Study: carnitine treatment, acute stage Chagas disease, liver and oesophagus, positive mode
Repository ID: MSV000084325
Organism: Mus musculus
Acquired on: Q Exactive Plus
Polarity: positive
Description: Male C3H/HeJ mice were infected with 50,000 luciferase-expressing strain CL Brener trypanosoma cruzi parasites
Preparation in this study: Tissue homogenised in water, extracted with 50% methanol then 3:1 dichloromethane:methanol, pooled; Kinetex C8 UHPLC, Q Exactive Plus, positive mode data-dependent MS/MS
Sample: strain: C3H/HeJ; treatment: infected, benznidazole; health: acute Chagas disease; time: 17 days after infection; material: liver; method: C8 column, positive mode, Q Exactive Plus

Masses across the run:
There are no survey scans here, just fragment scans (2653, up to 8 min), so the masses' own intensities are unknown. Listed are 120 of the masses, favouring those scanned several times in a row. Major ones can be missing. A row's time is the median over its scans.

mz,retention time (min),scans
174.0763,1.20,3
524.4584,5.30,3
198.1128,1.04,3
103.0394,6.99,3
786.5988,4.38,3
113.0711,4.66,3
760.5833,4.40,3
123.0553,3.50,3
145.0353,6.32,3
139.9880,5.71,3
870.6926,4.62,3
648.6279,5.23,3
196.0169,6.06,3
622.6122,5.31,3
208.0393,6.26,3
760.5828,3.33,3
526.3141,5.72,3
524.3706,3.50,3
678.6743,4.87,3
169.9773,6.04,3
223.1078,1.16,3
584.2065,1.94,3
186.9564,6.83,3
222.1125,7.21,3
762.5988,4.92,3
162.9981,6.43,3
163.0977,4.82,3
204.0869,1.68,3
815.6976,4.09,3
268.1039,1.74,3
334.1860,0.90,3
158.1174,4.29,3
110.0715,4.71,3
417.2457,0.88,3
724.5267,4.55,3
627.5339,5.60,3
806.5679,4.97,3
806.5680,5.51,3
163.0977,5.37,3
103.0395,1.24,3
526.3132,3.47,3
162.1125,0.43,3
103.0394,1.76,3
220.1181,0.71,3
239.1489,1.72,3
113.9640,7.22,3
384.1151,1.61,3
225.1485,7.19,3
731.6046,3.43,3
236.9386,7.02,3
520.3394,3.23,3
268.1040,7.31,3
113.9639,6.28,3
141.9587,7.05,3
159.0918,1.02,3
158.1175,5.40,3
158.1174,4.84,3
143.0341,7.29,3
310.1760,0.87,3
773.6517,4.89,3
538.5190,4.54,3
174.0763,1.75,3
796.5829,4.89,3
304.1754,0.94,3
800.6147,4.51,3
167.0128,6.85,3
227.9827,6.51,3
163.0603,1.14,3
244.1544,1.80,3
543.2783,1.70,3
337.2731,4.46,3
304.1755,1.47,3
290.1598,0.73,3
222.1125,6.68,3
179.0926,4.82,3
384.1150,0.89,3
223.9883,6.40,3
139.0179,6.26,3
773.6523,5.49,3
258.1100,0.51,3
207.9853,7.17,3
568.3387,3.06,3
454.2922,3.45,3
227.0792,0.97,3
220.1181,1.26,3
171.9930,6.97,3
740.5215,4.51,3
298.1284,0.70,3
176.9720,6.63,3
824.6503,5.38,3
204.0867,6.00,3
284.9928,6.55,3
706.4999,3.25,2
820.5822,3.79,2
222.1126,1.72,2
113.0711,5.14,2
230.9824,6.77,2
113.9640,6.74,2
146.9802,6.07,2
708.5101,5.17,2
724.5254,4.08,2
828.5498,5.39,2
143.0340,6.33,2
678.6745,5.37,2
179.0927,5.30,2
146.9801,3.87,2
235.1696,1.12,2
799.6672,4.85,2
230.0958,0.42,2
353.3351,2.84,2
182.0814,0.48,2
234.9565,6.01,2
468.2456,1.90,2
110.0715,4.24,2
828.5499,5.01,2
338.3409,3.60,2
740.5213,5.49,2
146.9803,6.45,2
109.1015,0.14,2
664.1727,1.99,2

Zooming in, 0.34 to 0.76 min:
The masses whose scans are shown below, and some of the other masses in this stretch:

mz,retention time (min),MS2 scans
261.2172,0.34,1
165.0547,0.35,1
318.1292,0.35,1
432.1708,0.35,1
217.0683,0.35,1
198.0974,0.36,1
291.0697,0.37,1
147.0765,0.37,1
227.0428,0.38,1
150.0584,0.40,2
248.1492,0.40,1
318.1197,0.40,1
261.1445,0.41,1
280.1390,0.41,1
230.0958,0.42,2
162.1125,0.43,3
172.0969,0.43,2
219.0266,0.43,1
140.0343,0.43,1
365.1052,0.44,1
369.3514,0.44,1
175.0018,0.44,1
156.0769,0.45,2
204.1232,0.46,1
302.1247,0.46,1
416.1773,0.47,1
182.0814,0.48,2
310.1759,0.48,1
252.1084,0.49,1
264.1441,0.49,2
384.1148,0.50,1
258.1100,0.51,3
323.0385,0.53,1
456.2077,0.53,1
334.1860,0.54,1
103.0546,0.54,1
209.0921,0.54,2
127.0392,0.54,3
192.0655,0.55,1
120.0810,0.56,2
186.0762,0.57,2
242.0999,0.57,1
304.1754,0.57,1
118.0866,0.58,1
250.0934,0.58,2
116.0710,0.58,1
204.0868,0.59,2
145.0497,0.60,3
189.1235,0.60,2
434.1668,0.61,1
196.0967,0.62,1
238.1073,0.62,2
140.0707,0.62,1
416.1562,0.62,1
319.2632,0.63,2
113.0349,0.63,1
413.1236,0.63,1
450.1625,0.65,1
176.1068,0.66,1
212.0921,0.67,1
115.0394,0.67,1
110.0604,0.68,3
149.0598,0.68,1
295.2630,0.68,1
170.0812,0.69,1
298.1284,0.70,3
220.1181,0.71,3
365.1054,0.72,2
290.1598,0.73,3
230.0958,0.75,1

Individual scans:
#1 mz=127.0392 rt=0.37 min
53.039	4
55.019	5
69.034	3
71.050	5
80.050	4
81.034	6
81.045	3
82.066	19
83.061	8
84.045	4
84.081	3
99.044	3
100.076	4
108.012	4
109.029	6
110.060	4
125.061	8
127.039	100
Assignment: Mass differences fit H2O to 109.029, CO to 99.044, CH2O2 to 81.034, C2H2O3 to 53.039. Small ions: 99.044 C5H7O2+, 81.045 C4H5N2+, 81.034 C5H5O+, 71.050 C4H7O+, 69.034 C4H5O+, 55.019 C3H3O+, 53.039 C4H5+.

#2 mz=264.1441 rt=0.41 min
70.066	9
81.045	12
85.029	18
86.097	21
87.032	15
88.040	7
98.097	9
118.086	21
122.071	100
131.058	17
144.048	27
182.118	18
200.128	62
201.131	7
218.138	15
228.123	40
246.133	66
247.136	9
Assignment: Tentative composition C11H22NO6+. Estimated probability 0.89.
Peaks:
- 246.133: C11H20NO5+ (loss of H2O)
- 228.123: C11H18NO4+ (loss of 2 H2O)
- 218.138: C10H20NO4+ (loss of CH2O2)
- 200.128: C10H18NO3+ (loss of CH2O2 + H2O)
- 182.118: C10H16NO2+
- 118.086: C5H12NO2+
- 98.097: C6H12N+
- 88.040: C3H6NO2+
- 86.097: C5H12N+
- 85.029: C4H5O2+
- 70.066: C4H8N+

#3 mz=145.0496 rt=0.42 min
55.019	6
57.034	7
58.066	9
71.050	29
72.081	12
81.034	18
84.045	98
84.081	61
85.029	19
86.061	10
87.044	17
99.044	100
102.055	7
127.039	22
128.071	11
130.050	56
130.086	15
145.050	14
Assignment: Mass differences fit H2O to 127.039, CH2O2 to 99.044, C2H4O2 to 85.029, C2H2O3 to 71.050. Small ions: 99.044 C5H7O2+, 87.044 C4H7O2+, 85.029 C4H5O2+, 84.045 C4H6NO+, 81.034 C5H5O+, 71.050 C4H7O+, 57.034 C3H5O+, 55.019 C3H3O+. Often a marker: 84.045 (glutamate or glutamine fragment); isomers are possible.

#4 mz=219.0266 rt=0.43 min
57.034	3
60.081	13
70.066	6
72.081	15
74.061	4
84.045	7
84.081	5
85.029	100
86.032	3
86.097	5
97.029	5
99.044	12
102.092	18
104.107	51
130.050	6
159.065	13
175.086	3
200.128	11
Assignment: Tentative composition C6H12KO6+.

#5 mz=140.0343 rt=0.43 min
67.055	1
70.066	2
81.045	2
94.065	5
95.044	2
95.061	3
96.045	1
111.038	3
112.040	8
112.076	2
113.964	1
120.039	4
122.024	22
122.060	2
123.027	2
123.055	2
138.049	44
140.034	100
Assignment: Tentative composition C6H6NO3+. This spectrum alone may not be enough to confirm it.

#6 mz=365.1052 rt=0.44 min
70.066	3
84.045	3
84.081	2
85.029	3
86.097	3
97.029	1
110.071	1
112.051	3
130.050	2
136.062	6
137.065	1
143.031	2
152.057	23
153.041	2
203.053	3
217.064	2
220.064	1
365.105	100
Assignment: Mass differences fit C6H10O5 to 203.053. Small ions: 130.050 C5H8NO3+, 112.051 C4H6N3O+, 97.029 C5H5O2+, 86.097 C5H12N+, 85.029 C4H5O2+, 84.081 C5H10N+, 84.045 C4H6NO+, 70.066 C4H8N+.

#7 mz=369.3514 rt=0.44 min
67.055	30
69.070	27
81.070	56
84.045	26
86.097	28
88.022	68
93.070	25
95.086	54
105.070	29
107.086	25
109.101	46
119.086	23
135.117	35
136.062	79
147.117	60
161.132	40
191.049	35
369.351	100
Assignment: Small ions: 161.132 C12H17+, 147.117 C11H15+, 135.117 C10H15+, 119.086 C9H11+, 109.101 C8H13+, 107.086 C8H11+, 105.070 C8H9+, 95.086 C7H11+, 93.070 C7H9+, 86.097 C5H12N+, 84.045 C4H6NO+, 81.070 C6H9+, 69.070 C5H9+, 67.055 C5H7+. Often a marker: 86.097 (leucine or isoleucine immonium), 84.045 (glutamate or glutamine fragment); isomers are possible.

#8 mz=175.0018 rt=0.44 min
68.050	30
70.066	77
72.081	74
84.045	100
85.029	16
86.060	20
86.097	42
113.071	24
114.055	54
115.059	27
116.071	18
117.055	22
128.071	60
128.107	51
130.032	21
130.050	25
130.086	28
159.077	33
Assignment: No annotation.

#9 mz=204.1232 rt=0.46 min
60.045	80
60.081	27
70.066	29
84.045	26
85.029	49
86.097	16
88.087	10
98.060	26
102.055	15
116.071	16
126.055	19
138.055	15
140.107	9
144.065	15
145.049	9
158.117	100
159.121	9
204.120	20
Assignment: The ion is C9H18NO4+. A better scan would help confirm this. Estimated probability 0.97.
Peaks:
- 158.117: C8H16NO2+ (loss of CH2O2)
- 145.049: C6H9O4+ (loss of C3H9N)
- 144.065: C6H10NO3+ (loss of C3H8O)
- 140.107: C8H14NO+ (loss of CH2O2 + H2O)
- 138.055: C7H8NO2+
- 126.055: C6H8NO2+
- 116.071: C5H10NO2+ (loss of C4H8O2)
- 102.055: C4H8NO2+
- 98.060: C5H8NO+
- 86.097: C5H12N+
- 85.029: C4H5O2+
- 84.045: C4H6NO+
- 70.066: C4H8N+
- 60.081: C3H10N+
- 60.045: C2H6NO+

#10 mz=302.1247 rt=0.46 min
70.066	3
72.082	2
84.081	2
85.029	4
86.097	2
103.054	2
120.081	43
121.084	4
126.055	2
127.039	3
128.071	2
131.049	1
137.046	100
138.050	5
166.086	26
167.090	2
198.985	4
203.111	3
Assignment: Small ions: 120.081 C8H10N+. Often a marker: 120.081 (phenylalanine immonium); isomers are possible. Tentative formulas, best first: C14H24NO2S2+, score 0.19.

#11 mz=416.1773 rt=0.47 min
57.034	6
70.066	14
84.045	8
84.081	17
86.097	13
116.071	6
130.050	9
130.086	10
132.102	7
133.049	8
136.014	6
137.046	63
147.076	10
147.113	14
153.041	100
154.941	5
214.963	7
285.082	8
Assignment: Small ions: 147.113 C6H15N2O2+, 147.076 C5H11N2O3+, 130.050 C5H8NO3+, 116.071 C5H10NO2+, 86.097 C5H12N+, 84.081 C5H10N+, 84.045 C4H6NO+, 70.066 C4H8N+, 57.034 C3H5O+. Often a marker: 84.081 (lysine or pipecolate immonium); isomers are possible. Tentative formulas, best first: C16H26N5O8+, score 0.20.

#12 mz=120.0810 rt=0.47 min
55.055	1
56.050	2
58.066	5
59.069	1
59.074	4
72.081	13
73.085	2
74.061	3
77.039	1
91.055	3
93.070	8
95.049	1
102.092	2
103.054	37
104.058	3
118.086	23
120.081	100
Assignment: The ion is C8H10N+. May be an in-source fragment.

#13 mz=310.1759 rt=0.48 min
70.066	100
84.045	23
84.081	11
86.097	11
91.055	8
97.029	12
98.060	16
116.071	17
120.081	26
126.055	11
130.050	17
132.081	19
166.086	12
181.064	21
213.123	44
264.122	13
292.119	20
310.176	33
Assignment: [M+H]+ of C15H23N3O4; a weak lead is Pro-Pro-Pro, O=C(O)C1CCCN1C(=O)C1CCCN1C(=O)C1CCCN1 or something close to it. Estimated probability 0.67.
Peaks:
- 310.176: C15H24N3O4+ precursor
- 264.122: C14H18NO4+ (loss of CH6N2)
- 213.123: C10H17N2O3+ (loss of C5H7NO)
- 166.086: C9H12NO2+
- 132.081: C9H10N+
- 130.050: C5H8NO3+
- 126.055: C6H8NO2+
- 120.081: C8H10N+
- 116.071: C5H10NO2+
- 98.060: C5H8NO+
- 97.029: C5H5O2+
- 91.055: C7H7+
- 86.097: C5H12N+
- 84.081: C5H10N+
- 84.045: C4H6NO+
- 70.066: C4H8N+

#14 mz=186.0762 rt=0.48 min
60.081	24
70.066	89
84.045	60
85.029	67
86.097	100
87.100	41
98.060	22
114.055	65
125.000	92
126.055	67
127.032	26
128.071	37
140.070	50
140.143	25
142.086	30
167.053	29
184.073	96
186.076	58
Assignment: Mass differences fit CO2 to 142.086, CH2O2 to 140.070, C2H4O2 to 126.055. Small ions: 114.055 C5H8NO2+, 98.060 C5H8NO+, 85.029 C4H5O2+, 84.045 C4H6NO+, 70.066 C4H8N+, 60.081 C3H10N+. Often a marker: 85.029 (the acylcarnitine marker), 84.045 (glutamate or glutamine fragment), 70.066 (proline immonium); isomers are possible.

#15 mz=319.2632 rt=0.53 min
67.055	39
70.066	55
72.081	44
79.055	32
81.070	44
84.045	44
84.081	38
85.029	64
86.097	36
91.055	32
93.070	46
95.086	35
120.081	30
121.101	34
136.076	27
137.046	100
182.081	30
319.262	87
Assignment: Small ions: 121.101 C9H13+, 95.086 C7H11+, 93.070 C7H9+, 91.055 C7H7+, 86.097 C5H12N+, 85.029 C4H5O2+, 84.081 C5H10N+, 84.045 C4H6NO+, 81.070 C6H9+, 79.055 C6H7+, 72.081 C4H10N+, 70.066 C4H8N+, 67.055 C5H7+. Often a marker: 91.055 (benzyl or tropylium), 86.097 (leucine or isoleucine immonium), 84.081 (lysine or pipecolate immonium); isomers are possible.

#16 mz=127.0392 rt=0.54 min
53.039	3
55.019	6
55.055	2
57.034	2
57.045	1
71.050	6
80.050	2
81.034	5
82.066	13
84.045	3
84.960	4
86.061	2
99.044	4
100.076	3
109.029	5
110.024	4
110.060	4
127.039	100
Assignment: Tentative composition C6H7O3+.

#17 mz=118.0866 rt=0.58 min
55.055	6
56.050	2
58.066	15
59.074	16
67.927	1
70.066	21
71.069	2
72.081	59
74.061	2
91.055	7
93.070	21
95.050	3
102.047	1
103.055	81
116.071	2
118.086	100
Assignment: The ion is C5H12NO2+. Estimated probability 1.00.
Peaks:
- 118.086: C5H12NO2+ precursor
- 72.081: C4H10N+ (loss of CH2O2)
- 70.066: C4H8N+ (loss of CH4O2)
- 58.066: C3H8N+ (loss of C2H4O2)
- 55.055: C4H7+ (loss of CH5NO2)

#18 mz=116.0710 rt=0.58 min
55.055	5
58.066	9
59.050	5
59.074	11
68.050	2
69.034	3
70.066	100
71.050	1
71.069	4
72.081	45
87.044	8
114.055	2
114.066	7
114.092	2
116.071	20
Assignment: Tentatively Proline, O=C(O)C1CCCN1 (C5H9NO2, [M+H]+). Estimated probability 0.68.
Possible structures for C5H9NO2 [M+H]+ (probability):
- 68% Proline, O=C(O)C1CCCN1
- 4% 2-imino-3-methylbutanoic acid, CC(C)C(=N)C(=O)O
- 3% 2-(prop-1-enylamino)acetic acid, CC=CNCC(=O)O
- 25% other
Peaks:
- 116.071: C5H10NO2+ precursor
- 87.044: C4H7O2+ (loss of CH3N)
- 72.081: C4H10N+ (loss of CO2)
- 70.066: C4H8N+ (loss of CH2O2)
- 59.050: C3H7O+ (loss of C2H3NO)
- 58.066: C3H8N+ (loss of C2H2O2)
- 55.055: C4H7+ (loss of CH3NO2)

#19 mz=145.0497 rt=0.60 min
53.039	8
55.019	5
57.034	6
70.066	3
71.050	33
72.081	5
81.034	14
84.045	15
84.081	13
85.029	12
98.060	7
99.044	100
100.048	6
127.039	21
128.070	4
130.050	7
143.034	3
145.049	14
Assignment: Mass differences fit H2O to 127.039, CH2O2 to 99.044, CH2O2 + H2O to 81.034, C2H2O3 to 71.050. Small ions: 99.044 C5H7O2+, 85.029 C4H5O2+, 84.045 C4H6NO+, 81.034 C5H5O+, 71.050 C4H7O+, 57.034 C3H5O+, 55.019 C3H3O+, 53.039 C4H5+. Often a marker: 84.045 (glutamate or glutamine fragment); isomers are possible.

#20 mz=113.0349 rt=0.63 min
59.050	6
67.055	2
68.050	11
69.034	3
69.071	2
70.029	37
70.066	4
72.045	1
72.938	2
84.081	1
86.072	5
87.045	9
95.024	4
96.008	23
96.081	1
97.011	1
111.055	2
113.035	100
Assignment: Tentatively Uracil, O=c1cc[nH]c(=O)[nH]1 (C4H4N2O2, [M+H]+). Estimated probability 0.56. Class: Diazines.
Possible structures for C4H4N2O2 [M+H]+ (probability):
- 56% Uracil, O=c1cc[nH]c(=O)[nH]1
- 44% other
Peaks:
- 113.035: C4H5N2O2+ precursor
- 96.008: C4H2NO2+ (loss of NH3)
- 95.024: C4H3N2O+ (loss of H2O)
- 70.029: C3H4NO+ (loss of HNCO)

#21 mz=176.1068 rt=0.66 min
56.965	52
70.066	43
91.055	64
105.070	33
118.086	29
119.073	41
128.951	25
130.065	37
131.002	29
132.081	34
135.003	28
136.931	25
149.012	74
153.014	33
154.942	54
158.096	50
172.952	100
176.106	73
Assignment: Tentative composition C11H14NO+.

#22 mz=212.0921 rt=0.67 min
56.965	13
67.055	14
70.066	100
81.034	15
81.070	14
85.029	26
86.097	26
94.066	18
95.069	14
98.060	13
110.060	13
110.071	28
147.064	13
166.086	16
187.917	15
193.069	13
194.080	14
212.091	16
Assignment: Tentative composition C10H14NO4+. Estimated probability 0.80.
Peaks:
- 212.091: C10H14NO4+ precursor
- 166.086: C9H12NO2+ (loss of CH2O2)
- 110.060: C6H8NO+
- 98.060: C5H8NO+
- 94.066: C6H8N+
- 85.029: C4H5O2+
- 81.070: C6H9+
- 81.034: C5H5O+
- 70.066: C4H8N+
- 67.055: C5H7+

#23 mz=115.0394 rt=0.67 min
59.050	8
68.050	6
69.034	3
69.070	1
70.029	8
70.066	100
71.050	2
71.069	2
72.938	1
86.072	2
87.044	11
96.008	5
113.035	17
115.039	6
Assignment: Mass differences fit CO to 87.044. Small ions: 87.044 C4H7O2+, 70.029 C3H4NO+, 59.050 C3H7O+.

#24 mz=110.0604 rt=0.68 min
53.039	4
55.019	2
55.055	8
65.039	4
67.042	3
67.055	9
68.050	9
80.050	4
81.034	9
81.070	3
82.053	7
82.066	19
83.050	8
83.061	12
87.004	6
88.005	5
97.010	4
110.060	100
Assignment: The ion is C6H8NO+. A better scan would help confirm this. Estimated probability 0.98.
Peaks:
- 110.060: C6H8NO+ precursor
- 83.050: C5H7O+ (loss of HCN)
- 82.066: C5H8N+ (loss of CO)
- 81.034: C5H5O+ (loss of CH3N)
- 80.050: C5H6N+ (loss of CH2O)
- 68.050: C4H6N+ (loss of C2H2O)
- 67.055: C5H7+ (loss of HNCO)
- 65.039: C5H5+ (loss of CH3NO)
- 55.055: C4H7+ (loss of C2HNO)
- 55.019: C3H3O+ (loss of C3H5N)
- 53.039: C4H5+ (loss of C2H3NO)

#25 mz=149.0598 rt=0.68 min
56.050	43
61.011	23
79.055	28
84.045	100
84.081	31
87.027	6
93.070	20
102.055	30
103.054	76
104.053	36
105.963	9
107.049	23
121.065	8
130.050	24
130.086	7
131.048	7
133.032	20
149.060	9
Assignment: Mass differences fit C2H2O to 107.049, CH2O2 to 103.054. Small ions: 103.054 C8H7+, 93.070 C7H9+, 84.081 C5H10N+, 79.055 C6H7+, 56.050 C3H6N+. Often a marker: 84.081 (lysine or pipecolate immonium); isomers are possible.

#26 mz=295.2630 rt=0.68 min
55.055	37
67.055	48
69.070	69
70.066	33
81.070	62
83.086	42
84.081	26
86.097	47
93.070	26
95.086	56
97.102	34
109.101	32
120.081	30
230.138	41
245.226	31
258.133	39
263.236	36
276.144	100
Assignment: Small ions: 109.101 C8H13+, 97.102 C7H13+, 95.086 C7H11+, 93.070 C7H9+, 86.097 C5H12N+, 84.081 C5H10N+, 83.086 C6H11+, 81.070 C6H9+, 70.066 C4H8N+, 69.070 C5H9+, 67.055 C5H7+, 55.055 C4H7+. Often a marker: 86.097 (leucine or isoleucine immonium), 84.081 (lysine or pipecolate immonium), 70.066 (proline immonium); isomers are possible.

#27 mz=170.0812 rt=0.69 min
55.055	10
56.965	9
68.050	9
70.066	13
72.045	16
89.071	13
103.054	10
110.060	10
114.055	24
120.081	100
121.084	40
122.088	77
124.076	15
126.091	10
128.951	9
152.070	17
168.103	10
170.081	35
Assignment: The ion is C8H12NO3+. A better scan would help confirm this.

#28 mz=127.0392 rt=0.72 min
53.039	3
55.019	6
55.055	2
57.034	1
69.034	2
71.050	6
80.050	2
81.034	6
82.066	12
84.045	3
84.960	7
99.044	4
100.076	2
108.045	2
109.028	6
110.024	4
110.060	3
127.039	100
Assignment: Tentative composition C6H7O3+. Estimated probability 0.90.
Peaks:
- 127.039: C6H7O3+ precursor
- 109.028: C6H5O2+ (loss of H2O)
- 99.044: C5H7O2+ (loss of CO)
- 81.034: C5H5O+ (loss of CH2O2)
- 71.050: C4H7O+ (loss of C2O2)
- 69.034: C4H5O+ (loss of C2H2O2)
- 57.034: C3H5O+ (loss of C3H2O2)
- 55.055: C4H7+ (loss of C2O3)
- 55.019: C3H3O+ (loss of C3H4O2)
- 53.039: C4H5+ (loss of C2H2O3)

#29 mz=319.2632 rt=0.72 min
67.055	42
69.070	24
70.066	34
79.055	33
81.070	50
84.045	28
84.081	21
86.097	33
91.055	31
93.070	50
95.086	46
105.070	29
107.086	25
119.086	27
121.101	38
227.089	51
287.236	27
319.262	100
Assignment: Small ions: 121.101 C9H13+, 119.086 C9H11+, 107.086 C8H11+, 105.070 C8H9+, 95.086 C7H11+, 93.070 C7H9+, 91.055 C7H7+, 86.097 C5H12N+, 84.081 C5H10N+, 84.045 C4H6NO+, 81.070 C6H9+, 79.055 C6H7+, 70.066 C4H8N+, 69.070 C5H9+, 67.055 C5H7+. Often a marker: 91.055 (benzyl or tropylium), 86.097 (leucine or isoleucine immonium), 84.081 (lysine or pipecolate immonium); isomers are possible.

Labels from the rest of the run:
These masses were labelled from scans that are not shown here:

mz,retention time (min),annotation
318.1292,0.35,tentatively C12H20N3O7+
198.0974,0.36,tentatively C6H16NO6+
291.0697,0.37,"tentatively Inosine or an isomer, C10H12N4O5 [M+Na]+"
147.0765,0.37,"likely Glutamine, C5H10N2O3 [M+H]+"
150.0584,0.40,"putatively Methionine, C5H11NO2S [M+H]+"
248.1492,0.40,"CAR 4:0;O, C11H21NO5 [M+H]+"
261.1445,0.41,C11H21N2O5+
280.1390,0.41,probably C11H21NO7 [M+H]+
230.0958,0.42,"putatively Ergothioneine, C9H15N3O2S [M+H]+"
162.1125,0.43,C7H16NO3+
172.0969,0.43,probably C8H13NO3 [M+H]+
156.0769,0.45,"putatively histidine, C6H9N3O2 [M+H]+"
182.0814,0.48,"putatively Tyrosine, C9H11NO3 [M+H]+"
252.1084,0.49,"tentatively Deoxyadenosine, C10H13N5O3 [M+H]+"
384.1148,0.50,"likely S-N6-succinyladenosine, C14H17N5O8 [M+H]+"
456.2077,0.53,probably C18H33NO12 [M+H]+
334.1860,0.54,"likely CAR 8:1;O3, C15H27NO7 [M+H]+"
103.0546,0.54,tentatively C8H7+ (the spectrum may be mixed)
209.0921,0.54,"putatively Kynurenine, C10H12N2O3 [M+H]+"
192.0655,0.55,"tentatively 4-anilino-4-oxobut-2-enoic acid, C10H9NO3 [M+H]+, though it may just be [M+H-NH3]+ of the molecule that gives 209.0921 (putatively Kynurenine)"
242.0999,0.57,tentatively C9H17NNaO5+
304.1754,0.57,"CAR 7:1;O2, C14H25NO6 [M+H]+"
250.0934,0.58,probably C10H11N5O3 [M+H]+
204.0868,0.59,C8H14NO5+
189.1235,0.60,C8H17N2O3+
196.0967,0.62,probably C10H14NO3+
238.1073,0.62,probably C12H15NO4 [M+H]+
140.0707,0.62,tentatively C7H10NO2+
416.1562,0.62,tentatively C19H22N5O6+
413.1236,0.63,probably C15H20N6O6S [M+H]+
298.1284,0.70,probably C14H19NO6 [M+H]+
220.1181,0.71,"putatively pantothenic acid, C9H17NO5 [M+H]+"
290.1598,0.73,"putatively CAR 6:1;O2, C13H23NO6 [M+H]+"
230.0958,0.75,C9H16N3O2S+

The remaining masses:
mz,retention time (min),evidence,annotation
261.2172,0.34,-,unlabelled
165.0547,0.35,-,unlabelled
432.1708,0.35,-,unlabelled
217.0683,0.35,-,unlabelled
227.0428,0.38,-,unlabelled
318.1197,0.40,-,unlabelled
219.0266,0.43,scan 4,tentatively C6H12KO6+
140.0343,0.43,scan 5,tentatively C6H6NO3+
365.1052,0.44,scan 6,unlabelled
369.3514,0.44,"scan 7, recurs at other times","unlabelled (perhaps background, or a peak's tail)"
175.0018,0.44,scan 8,unlabelled
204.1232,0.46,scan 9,probably C9H18NO4+
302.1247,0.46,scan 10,unlabelled
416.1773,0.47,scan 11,unlabelled
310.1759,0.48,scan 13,"tentatively Pro-Pro-Pro or an isomer, C15H23N3O4 [M+H]+"
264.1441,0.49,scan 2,tentatively C11H22NO6+
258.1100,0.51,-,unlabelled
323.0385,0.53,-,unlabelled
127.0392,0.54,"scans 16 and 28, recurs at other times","tentatively C6H7O3+ (perhaps background, or a peak's tail)"
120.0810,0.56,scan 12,probably C8H10N+
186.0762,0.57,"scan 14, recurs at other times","unlabelled (perhaps background, or a peak's tail)"
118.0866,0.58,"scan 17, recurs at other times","C5H12NO2+ (perhaps background, or a peak's tail)"
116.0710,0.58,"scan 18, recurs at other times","tentatively Proline, C5H9NO2 [M+H]+ (perhaps background, or a peak's tail)"
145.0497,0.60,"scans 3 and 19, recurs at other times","unlabelled (perhaps background, or a peak's tail)"
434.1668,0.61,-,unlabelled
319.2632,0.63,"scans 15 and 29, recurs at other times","unlabelled (perhaps background, or a peak's tail)"
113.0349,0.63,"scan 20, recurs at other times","tentatively Uracil, C4H4N2O2 [M+H]+ (perhaps background, or a peak's tail)"
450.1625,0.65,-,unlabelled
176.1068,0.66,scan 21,tentatively C11H14NO+
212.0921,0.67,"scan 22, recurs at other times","tentatively C10H14NO4+ (perhaps background, or a peak's tail)"
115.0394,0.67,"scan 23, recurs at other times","unlabelled (perhaps background, or a peak's tail)"
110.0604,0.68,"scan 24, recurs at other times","probably C6H8NO+ (perhaps background, or a peak's tail)"
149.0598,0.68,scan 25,unlabelled
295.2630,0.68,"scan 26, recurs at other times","unlabelled (perhaps background, or a peak's tail)"
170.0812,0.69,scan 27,probably C8H12NO3+
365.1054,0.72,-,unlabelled